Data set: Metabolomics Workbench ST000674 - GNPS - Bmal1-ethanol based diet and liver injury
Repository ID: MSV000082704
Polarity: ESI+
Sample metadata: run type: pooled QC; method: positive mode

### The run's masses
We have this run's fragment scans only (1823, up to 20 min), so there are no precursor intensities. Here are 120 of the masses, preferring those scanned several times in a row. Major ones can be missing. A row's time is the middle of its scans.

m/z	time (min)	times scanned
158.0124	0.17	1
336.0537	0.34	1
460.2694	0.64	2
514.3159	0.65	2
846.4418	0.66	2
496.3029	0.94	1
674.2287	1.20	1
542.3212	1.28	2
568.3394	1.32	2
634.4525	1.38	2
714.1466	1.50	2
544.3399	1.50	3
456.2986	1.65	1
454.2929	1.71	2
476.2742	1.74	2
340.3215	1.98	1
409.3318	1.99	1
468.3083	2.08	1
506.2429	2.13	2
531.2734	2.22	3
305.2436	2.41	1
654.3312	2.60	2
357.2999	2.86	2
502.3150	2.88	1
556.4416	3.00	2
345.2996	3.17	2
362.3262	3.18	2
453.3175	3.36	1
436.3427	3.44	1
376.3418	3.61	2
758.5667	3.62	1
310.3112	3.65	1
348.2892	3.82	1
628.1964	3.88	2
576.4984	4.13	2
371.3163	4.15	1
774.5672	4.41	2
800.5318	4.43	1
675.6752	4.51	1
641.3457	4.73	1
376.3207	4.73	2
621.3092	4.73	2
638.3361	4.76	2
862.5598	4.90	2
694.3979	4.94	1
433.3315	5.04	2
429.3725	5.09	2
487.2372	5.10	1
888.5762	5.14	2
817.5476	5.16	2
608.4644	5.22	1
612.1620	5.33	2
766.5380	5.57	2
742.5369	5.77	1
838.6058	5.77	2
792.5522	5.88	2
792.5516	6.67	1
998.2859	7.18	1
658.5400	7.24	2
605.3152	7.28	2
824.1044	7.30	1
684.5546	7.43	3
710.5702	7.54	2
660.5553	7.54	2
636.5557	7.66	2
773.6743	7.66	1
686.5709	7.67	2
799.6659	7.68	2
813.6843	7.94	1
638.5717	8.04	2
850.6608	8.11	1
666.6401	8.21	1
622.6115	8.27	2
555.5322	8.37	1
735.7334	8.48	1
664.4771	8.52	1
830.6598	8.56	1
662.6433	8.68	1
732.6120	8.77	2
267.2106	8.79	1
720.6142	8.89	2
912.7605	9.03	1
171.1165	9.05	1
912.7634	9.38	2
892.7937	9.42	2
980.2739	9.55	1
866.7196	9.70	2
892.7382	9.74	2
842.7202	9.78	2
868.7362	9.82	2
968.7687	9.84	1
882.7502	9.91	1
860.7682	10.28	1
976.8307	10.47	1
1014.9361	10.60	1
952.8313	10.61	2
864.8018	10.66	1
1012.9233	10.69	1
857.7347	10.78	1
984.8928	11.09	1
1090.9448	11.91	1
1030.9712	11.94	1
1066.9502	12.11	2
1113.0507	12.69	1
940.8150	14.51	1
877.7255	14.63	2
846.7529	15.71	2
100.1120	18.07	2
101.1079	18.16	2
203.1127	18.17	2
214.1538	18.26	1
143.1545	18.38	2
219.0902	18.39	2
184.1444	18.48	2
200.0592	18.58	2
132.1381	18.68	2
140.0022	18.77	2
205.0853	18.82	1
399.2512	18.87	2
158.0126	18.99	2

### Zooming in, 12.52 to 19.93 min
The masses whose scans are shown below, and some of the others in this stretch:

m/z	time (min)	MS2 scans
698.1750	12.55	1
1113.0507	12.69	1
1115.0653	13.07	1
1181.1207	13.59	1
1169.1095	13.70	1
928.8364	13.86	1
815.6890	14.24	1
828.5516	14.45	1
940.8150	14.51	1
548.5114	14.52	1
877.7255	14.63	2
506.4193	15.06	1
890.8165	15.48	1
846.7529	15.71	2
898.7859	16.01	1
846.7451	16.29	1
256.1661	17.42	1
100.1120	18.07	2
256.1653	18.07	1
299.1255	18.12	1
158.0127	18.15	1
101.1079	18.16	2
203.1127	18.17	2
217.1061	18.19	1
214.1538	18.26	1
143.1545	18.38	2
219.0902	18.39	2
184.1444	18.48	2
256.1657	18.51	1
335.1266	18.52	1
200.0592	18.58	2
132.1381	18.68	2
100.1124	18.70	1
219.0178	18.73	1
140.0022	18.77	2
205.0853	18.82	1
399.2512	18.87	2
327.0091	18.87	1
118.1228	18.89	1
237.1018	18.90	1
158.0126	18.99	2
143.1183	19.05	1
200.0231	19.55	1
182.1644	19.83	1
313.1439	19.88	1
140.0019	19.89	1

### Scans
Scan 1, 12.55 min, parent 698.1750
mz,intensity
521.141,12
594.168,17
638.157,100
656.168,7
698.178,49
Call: Losses from the precursor: C2H4O2 to 638.157. Candidate ion formulas, none certain: C26H36NO21+ 0.11.

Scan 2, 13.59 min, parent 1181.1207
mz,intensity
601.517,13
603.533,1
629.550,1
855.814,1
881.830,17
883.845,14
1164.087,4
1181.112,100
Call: Tentative composition C77H146NO6+.
Peak formulas, by exact mass: 1181.112 C77H146NO6+ (precursor); 1164.087 C77H143O6+ (loss of NH3); 883.845 C59H111O4+; 881.830 C59H109O4+; 855.814 C57H107O4+

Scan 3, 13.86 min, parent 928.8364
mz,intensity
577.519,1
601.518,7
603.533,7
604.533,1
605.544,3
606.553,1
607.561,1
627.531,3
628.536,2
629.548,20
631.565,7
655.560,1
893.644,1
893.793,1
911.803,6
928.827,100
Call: Level 3: TG 56:4 | C59H106O6 | [M+NH4]+.
Peak formulas, by exact mass: 928.827 C59H110NO6+ (precursor); 911.803 C59H107O6+ (loss of NH3); 893.793 C59H105O5+ (loss of H2O + NH3); 631.565 C41H75O4+; 629.548 C41H73O4+; 604.533 C38H70NO4+; 603.533 C39H71O4+; 601.518 C39H69O4+; 577.519 C37H69O4+

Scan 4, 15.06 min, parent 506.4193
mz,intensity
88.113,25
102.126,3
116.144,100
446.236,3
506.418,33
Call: Candidate ion formulas, none certain: C31H56NO4+ 0.78. If C31H56NO4+: assigned ions: 116.144 C7H18N+, 88.113 C5H14N+.

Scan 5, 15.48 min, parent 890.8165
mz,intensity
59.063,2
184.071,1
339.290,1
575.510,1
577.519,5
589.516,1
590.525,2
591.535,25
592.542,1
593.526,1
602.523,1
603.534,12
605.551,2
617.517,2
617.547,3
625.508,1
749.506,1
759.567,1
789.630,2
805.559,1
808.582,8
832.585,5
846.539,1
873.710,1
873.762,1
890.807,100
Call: Level 3: TG 53:2 | C56H104O6 | [M+NH4]+.
Peak formulas, by exact mass: 617.547 C40H73O4+; 605.551 C39H73O4+; 603.534 C39H71O4+; 591.535 C38H71O4+; 577.519 C37H69O4+

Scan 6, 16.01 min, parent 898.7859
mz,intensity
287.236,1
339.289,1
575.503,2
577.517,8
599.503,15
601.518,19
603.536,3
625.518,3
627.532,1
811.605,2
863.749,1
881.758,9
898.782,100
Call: triacylglycerol; TG 54:5; C57H100O6; [M+NH4]+. Only the total of carbons and double bonds is known.
Peak formulas, by exact mass: 898.782 C57H104NO6+ (precursor); 881.758 C57H101O6+ (loss of NH3); 863.749 C57H99O5+ (loss of H2O + NH3); 627.532 C41H71O4+; 625.518 C41H69O4+; 603.536 C39H71O4+; 601.518 C39H69O4+; 599.503 C39H67O4+; 577.517 C37H69O4+; 575.503 C37H67O4+; 339.289 C21H39O3+

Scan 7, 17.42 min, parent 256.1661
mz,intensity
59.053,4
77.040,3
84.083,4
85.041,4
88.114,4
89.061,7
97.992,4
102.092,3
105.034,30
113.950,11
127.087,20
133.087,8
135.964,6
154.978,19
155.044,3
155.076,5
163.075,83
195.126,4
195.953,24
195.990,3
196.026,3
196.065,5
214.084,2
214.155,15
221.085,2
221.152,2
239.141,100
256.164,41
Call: Losses from the precursor: NH3 to 239.141, C2H2O to 214.155. By mass alone: 133.087 C6H13O3+, 127.087 C6H11N2O+, 89.061 C4H9O2+.

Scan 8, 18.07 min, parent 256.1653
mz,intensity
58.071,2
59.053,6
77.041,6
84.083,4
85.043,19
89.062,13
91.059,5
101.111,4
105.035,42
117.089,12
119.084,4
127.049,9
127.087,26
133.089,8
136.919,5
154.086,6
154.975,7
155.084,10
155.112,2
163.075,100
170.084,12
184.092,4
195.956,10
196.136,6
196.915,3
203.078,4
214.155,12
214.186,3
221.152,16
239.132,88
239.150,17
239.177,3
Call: Tentative composition C12H22N3O3+. This scan alone may not settle the call.
Peak formulas, by exact mass: 221.152 C12H19N3O+•; 214.155 C10H20N3O2+ (loss of C2H2O); 170.084 C11H10N2+•; 163.075 C10H11O2+; 154.086 C8H12NO2+; 127.087 C6H11N2O+; 127.049 C5H7N2O2+; 105.035 C7H5O+

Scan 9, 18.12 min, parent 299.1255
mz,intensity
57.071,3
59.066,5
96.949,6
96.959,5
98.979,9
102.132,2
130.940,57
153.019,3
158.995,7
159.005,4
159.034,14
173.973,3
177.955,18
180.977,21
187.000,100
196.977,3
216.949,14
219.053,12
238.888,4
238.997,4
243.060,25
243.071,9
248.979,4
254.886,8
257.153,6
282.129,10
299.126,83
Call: Ion C12H28O2PS2+, likely [M+H]+ of C12H27O2PS2; structure open. This scan alone may not settle the call.
Peak formulas, by exact mass: 299.126 C12H28O2PS2+ (precursor); 187.000 C4H12O2PS2+; 130.940 H4O2PS2+
Structure candidates for C12H27O2PS2 [M+H]+, most likely first: 1-bis(butylsulfanyl)phosphoryloxybutane, CCCCOP(=O)(SCCCC)SCCCC: 14%; CC(C)COP(=O)(SCC(C)C)SCC(C)C: 10%; 2-bis(butan-2-ylsulfanyl)phosphoryloxybutane, CCC(C)OP(=O)(SC(C)CC)SC(C)CC: 3%; none of these: 73%

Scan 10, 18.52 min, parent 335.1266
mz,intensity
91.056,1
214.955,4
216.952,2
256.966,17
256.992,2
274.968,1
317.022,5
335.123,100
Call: The ion is C19H20NaO4+. Another ion of the same compound would help confirm this.

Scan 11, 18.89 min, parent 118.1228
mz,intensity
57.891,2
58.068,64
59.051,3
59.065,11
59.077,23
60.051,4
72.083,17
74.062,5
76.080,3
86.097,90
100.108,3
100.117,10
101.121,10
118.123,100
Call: Tentative composition C6H16NO+. The call may need more than this one scan.

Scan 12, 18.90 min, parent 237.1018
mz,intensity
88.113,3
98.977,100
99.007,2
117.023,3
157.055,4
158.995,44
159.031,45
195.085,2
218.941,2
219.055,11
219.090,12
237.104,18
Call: Reads as metal adduct ion.

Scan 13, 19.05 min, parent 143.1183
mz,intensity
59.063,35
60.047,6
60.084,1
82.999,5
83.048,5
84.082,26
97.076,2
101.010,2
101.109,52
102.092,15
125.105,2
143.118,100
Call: Tentative composition C7H15N2O+. The call may need more than this one scan.

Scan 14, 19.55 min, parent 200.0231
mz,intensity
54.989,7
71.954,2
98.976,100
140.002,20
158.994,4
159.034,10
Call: Likely calcium adduct ion: CaC6H10NO4+.

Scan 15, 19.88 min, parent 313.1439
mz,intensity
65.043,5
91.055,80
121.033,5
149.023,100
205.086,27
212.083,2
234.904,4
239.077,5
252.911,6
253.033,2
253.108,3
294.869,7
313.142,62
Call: Candidate ion formulas, none certain: C19H21O4+ 0.91. The first would be C19H20O4 as [M+H]+. If C19H21O4+: fragment formulas: 205.086 C12H13O3+, 149.023 C8H5O3+, 91.055 C7H7+.

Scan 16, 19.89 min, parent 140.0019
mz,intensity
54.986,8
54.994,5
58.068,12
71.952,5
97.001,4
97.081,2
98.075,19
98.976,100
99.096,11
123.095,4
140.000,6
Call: Reads as inorganic or metal-containing ion.

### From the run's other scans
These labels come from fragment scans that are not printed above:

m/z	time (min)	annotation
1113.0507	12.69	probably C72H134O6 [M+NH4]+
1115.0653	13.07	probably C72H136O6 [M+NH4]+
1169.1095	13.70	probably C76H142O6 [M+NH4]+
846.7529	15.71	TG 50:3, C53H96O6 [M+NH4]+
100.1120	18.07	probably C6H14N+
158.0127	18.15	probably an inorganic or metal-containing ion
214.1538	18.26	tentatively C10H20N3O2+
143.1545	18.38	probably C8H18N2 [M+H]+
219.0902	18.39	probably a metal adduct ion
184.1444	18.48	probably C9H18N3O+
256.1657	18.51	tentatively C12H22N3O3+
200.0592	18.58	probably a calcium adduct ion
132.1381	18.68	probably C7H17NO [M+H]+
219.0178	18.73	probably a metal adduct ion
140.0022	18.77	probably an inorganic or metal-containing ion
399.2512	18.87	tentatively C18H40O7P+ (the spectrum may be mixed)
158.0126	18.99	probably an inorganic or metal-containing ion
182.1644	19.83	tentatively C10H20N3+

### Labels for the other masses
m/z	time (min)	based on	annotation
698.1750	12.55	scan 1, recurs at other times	unlabelled (perhaps background, or a peak's tail)
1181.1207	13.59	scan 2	tentatively C77H146NO6+
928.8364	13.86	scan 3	TG 56:4, C59H106O6 [M+NH4]+
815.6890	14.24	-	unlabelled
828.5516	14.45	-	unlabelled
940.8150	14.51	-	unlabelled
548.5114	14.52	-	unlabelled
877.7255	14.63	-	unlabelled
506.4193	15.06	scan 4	unlabelled
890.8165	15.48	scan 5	TG 53:2, C56H104O6 [M+NH4]+
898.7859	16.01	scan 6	TG 54:5, C57H100O6 [M+NH4]+
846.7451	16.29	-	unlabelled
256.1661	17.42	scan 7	unlabelled
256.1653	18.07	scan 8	tentatively C12H22N3O3+
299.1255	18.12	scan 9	probably C12H27O2PS2 [M+H]+
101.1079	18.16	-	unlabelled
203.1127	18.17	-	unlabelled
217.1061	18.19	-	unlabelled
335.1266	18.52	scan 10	probably C19H20NaO4+
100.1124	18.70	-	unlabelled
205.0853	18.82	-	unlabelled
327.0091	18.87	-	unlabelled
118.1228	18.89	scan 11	tentatively C6H16NO+
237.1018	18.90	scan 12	probably a metal adduct ion
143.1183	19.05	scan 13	tentatively C7H15N2O+
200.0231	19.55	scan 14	probably a calcium adduct ion
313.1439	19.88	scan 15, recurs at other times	unlabelled (perhaps background, or a peak's tail)
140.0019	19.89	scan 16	probably an inorganic or metal-containing ion